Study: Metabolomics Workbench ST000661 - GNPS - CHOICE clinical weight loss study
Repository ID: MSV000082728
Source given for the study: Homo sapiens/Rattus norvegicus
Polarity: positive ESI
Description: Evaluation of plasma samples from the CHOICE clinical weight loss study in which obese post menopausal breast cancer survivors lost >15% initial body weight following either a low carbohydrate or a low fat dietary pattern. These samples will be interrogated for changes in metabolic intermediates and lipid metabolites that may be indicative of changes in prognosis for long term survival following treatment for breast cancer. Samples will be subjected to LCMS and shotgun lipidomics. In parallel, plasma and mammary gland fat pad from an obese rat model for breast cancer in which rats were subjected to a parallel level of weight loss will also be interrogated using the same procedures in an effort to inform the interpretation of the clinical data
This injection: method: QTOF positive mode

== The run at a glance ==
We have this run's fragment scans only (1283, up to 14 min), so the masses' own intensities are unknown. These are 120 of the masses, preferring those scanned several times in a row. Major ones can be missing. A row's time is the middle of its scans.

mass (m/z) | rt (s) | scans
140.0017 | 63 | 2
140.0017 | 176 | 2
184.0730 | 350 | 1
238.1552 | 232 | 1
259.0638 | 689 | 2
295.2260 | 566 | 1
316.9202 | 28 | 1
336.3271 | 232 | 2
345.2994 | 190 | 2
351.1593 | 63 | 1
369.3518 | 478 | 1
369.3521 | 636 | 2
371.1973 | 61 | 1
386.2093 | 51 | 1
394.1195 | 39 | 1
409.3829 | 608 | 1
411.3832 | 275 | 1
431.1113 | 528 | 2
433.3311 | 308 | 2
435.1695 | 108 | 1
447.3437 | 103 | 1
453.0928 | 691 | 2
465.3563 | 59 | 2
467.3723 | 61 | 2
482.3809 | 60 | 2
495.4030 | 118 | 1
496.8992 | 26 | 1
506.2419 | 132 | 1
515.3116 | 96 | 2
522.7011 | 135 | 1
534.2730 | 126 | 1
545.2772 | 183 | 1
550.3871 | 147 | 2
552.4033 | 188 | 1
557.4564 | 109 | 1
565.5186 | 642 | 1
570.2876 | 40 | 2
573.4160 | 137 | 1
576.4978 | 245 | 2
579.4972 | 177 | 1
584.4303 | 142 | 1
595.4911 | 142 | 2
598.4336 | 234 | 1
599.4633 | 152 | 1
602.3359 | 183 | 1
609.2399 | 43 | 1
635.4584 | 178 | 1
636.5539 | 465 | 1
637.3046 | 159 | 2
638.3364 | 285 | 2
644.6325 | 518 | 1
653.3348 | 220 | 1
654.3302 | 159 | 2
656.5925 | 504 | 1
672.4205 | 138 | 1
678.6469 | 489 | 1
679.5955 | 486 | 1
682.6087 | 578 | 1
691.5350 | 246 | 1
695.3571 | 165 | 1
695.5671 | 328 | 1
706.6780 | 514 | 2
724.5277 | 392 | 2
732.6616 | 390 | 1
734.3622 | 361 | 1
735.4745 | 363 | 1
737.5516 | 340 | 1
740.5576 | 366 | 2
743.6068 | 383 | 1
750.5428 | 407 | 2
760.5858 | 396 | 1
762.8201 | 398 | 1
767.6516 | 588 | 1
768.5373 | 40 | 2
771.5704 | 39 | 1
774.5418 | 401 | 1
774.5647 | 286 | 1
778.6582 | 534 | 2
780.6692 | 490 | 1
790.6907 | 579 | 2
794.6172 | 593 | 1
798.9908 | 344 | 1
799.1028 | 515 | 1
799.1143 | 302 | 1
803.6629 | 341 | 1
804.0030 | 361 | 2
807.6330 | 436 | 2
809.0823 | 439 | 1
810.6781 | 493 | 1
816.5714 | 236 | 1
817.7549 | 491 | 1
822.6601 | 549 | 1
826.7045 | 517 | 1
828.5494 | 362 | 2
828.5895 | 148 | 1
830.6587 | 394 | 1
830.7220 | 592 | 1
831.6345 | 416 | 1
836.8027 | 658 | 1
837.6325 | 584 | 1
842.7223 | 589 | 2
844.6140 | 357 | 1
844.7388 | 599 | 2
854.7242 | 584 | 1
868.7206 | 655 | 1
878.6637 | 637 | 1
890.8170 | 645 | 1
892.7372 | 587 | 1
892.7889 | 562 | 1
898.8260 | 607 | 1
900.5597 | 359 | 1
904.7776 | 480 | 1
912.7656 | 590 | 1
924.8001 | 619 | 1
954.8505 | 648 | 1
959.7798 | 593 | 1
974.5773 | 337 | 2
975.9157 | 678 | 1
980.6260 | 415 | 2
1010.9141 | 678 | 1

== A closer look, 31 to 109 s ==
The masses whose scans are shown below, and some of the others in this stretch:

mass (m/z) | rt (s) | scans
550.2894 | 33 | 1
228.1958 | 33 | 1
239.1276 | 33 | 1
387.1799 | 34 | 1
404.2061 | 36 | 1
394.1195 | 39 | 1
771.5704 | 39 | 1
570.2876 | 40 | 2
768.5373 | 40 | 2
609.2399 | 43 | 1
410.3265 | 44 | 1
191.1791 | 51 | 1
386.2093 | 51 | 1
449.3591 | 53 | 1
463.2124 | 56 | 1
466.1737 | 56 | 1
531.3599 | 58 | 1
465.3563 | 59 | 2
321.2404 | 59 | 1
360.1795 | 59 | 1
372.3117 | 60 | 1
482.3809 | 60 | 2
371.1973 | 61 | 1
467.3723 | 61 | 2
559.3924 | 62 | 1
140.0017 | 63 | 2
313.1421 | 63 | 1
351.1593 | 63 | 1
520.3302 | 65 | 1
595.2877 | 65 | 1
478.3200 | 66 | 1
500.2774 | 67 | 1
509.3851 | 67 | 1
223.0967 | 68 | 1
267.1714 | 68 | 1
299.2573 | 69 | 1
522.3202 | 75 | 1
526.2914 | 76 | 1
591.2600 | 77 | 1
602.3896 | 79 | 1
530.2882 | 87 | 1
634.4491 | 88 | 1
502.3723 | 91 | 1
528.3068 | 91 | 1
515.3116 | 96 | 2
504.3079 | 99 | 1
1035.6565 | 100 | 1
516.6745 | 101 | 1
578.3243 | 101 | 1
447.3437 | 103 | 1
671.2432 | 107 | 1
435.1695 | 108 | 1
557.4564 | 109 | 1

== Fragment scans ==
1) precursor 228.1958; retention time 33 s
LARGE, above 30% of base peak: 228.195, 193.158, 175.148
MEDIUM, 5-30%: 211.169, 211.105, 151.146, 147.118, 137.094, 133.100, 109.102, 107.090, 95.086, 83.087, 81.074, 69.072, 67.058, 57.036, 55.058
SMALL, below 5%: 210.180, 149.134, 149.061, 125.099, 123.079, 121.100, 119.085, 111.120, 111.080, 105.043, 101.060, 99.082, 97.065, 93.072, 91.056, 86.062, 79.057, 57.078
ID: Composition C13H26NO2+; not identified further. Class: Fatty Acyls.
Peak assignments:
- 95.086 C7H11+
- 97.065 C6H9O+
- 109.102 C8H13+
- 111.080 C7H11O+
- 119.085 C9H11+
- 133.100 C10H13+
- 147.118 C11H15+
- 175.148 C13H19+
- 193.158 C13H21O+
- 211.169 C13H23O2+
- 228.195 C13H26NO2+ (precursor)

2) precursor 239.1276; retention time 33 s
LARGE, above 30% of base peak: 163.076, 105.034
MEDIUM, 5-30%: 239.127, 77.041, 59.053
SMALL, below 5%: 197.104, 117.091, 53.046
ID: Likely formula C13H18O4 ([M+H]+, ion C13H19O4+). Class: Benzene and substituted derivatives.
Peak assignments:
- 105.034 C7H5O+
- 163.076 C10H11O2+
- 239.127 C13H19O4+ (precursor)

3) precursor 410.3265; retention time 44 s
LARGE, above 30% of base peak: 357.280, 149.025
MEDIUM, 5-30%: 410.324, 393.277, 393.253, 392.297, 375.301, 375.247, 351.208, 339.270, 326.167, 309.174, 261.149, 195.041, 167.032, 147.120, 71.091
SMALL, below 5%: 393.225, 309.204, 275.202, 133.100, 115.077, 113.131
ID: Composition C24H44NO4+; not identified further.

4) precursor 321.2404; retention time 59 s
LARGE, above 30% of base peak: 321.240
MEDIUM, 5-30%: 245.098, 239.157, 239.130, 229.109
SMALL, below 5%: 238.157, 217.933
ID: Composition C18H34NaO3+; not identified further. Another ion of the same compound would help confirm this.

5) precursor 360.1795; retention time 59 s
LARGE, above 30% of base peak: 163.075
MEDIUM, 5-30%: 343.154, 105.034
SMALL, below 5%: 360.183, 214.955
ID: Tentatively Di(propylene glycol) dibenzoate, CC(COCC(C)OC(=O)c1ccccc1)OC(=O)c1ccccc1 or a related isomer (C20H22O5, [M+NH4]+).
Structure candidates for C20H22O5 [M+NH4]+, most likely first:
- Di(propylene glycol) dibenzoate, CC(COCC(C)OC(=O)c1ccccc1)OC(=O)c1ccccc1: 0.40
- 3-(3-benzoyloxypropoxy)propyl benzoate, O=C(OCCCOCCCOC(=O)c1ccccc1)c1ccccc1: 0.08
- 2-(2-benzoyloxypropoxy)propyl benzoate, CC(COC(=O)c1ccccc1)OCC(C)OC(=O)c1ccccc1: 0.04
- 2-(1-benzoyloxypropan-2-yloxy)propyl benzoate, CC(COC(=O)c1ccccc1)OC(C)COC(=O)c1ccccc1: 0.03
- not listed: 0.45
Peak assignments:
- 105.034 C7H5O+
- 163.075 C10H11O2+
- 343.154 C20H23O5+
- 360.183 C20H26NO5+ (precursor)

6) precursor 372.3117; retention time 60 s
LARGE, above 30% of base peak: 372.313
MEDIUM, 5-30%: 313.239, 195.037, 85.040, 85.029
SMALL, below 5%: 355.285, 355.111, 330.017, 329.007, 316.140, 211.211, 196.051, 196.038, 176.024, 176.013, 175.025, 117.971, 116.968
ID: Composition C21H42NO4+; not identified further. This scan alone may not settle the call.

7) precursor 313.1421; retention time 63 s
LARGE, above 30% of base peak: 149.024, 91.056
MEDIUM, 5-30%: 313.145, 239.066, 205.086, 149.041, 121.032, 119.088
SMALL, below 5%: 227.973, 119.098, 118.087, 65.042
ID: [M+H]+ of C19H20O4; probably Benzyl butyl phthalate, CCCCOC(=O)c1ccccc1C(=O)OCc1ccccc1 or a near isomer. Class: Benzene and substituted derivatives. This scan alone may not settle the call.
Peak assignments:
- 149.024 C8H5O3+
- 205.086 C12H13O3+
- 313.145 C19H21O4+ (precursor)

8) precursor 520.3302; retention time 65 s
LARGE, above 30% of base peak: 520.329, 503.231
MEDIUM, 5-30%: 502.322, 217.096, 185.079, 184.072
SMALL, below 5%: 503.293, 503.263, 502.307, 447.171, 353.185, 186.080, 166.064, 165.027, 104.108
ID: Losses from the precursor: H2O to 502.322. Low-mass fragments fit 104.108 C5H14NO+.

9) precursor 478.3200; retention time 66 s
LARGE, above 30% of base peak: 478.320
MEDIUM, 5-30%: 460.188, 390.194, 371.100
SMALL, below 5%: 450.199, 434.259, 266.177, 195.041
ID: Ion formula probably C33H40N3+.

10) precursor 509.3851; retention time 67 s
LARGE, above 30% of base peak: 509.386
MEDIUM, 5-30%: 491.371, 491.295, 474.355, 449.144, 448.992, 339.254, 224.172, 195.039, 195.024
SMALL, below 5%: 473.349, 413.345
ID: Ion formula probably C30H53O6+. This scan alone may not settle the call.

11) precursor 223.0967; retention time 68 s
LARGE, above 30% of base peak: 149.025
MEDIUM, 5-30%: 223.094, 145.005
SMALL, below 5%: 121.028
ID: Composition C12H15O4+; not identified further. This scan alone may not settle the call. Much of the strong signal is not assigned to this ion.

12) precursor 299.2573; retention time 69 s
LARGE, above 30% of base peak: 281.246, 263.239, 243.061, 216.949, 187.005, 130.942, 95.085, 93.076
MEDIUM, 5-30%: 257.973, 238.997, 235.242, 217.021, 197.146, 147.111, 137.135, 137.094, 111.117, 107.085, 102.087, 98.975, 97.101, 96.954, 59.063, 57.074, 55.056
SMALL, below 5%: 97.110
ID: Likely formula C18H34O3 ([M+H]+, ion C18H35O3+). Much of the strong signal is not assigned to this ion.

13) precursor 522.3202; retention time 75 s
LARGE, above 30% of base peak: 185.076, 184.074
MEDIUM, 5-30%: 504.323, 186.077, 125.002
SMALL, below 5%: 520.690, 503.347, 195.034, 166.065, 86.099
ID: Likely formula C25H48NO8P ([M+H]+, ion C25H49NO8P+). Class: Glycerophospholipids.
Peak assignments:
- 184.074 C5H15NO4P+

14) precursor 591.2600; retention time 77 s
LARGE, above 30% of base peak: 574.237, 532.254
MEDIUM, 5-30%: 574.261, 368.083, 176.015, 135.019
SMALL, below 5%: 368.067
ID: Losses from the precursor: NH3 to 574.237. Ranked ion formulas (unconfirmed): C30H40N4NaO5S+, score 0.24; C32H39ClF3N2O3+, score 0.24; C31H39F3N2O4P+, score 0.15.

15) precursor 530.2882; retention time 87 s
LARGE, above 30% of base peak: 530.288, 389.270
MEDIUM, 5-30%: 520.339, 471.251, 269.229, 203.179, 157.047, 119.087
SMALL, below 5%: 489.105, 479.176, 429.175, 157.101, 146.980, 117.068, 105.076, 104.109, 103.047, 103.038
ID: Composition C26H45NO8P+; not identified further. Class: Glycerophospholipids.
Peak assignments:
- 203.179 C15H23+
- 269.229 C20H29+
- 389.270 C24H37O4+
- 471.251 C24H40O7P+
- 530.288 C26H45NO8P+ (precursor)

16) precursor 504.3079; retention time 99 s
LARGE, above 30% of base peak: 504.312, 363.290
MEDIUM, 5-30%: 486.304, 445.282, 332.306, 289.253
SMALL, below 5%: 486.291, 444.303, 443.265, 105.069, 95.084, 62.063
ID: Lipid: LPE 20:3 (C25H46NO7P, [M+H]+).
Peak assignments:
- 289.253 C20H33O+
- 363.290 C23H39O3+
- 504.312 C25H47NO7P+ (precursor)

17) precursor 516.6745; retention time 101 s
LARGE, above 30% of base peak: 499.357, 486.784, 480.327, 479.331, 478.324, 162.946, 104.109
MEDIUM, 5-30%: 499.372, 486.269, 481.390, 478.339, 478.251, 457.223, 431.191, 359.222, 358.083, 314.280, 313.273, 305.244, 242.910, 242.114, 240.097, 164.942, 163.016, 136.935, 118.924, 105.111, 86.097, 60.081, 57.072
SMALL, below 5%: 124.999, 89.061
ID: Low-mass fragments fit 86.097 C5H12N+, 60.081 C3H10N+.

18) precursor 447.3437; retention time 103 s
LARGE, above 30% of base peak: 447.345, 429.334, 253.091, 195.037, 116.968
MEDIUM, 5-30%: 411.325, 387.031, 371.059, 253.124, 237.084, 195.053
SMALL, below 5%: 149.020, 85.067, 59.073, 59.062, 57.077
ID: Ion formula probably C28H47O4+. This scan alone may not settle the call.

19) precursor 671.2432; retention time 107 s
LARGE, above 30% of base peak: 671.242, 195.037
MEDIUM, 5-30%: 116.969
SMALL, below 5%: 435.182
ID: Formula C35H37F3N2O6S ([M+H]+), rings plus double bonds: 17. No structure assigned.
Peak assignments:
- 116.969 C3FNOS+•
- 671.242 C35H38F3N2O6S+ (precursor)

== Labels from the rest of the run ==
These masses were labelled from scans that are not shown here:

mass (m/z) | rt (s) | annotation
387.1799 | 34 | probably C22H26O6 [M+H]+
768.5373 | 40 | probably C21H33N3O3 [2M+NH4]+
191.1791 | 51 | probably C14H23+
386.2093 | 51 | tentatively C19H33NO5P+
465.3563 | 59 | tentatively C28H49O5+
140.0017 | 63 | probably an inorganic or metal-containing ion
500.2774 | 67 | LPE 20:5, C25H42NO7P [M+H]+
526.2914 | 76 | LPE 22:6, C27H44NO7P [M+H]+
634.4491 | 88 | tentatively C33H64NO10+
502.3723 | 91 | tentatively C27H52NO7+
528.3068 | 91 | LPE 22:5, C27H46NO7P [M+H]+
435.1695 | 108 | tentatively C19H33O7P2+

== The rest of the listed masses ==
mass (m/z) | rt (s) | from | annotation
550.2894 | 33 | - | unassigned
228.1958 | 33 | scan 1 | C13H26NO2+
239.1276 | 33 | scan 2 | probably C13H18O4 [M+H]+
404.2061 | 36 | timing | probably [M+NH4]+ of the molecule that gives 387.1799 (C22H26O6)
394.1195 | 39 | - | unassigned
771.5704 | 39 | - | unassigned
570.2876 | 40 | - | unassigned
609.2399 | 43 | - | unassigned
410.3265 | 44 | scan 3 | probably C24H44NO4+
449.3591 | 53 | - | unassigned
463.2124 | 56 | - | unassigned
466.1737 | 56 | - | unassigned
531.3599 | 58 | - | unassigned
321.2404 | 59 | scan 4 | probably C18H34NaO3+
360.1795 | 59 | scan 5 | tentatively Di(propylene glycol) dibenzoate or an isomer, C20H22O5 [M+NH4]+, usually a lab contaminant
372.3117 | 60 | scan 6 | probably C21H42NO4+
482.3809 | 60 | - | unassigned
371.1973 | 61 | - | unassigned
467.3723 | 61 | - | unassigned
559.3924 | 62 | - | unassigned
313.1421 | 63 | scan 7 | likely Benzyl butyl phthalate or an isomer, C19H20O4 [M+H]+, usually a lab contaminant
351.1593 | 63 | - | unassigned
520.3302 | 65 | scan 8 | unassigned
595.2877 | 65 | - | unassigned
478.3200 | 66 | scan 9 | tentatively C33H40N3+
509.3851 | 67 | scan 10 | tentatively C30H53O6+
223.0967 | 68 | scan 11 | probably C12H15O4+ (the spectrum may be mixed)
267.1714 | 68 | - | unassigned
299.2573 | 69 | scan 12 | probably C18H34O3 [M+H]+ (the spectrum may be mixed)
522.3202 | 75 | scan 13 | probably C25H48NO8P [M+H]+
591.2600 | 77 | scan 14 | unassigned
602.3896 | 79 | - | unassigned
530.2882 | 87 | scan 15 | C26H45NO8P+
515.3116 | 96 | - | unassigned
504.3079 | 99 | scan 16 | LPE 20:3, C25H46NO7P [M+H]+
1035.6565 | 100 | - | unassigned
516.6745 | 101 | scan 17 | unassigned
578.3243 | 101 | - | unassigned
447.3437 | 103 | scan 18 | tentatively C28H47O4+
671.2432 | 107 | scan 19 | probably C35H37F3N2O6S [M+H]+
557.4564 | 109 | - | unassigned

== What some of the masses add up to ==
- At 34 s, 2 masses probably come from one molecule, C22H26O6: 387.1799 [M+H]+ and 404.2061 [M+NH4]+.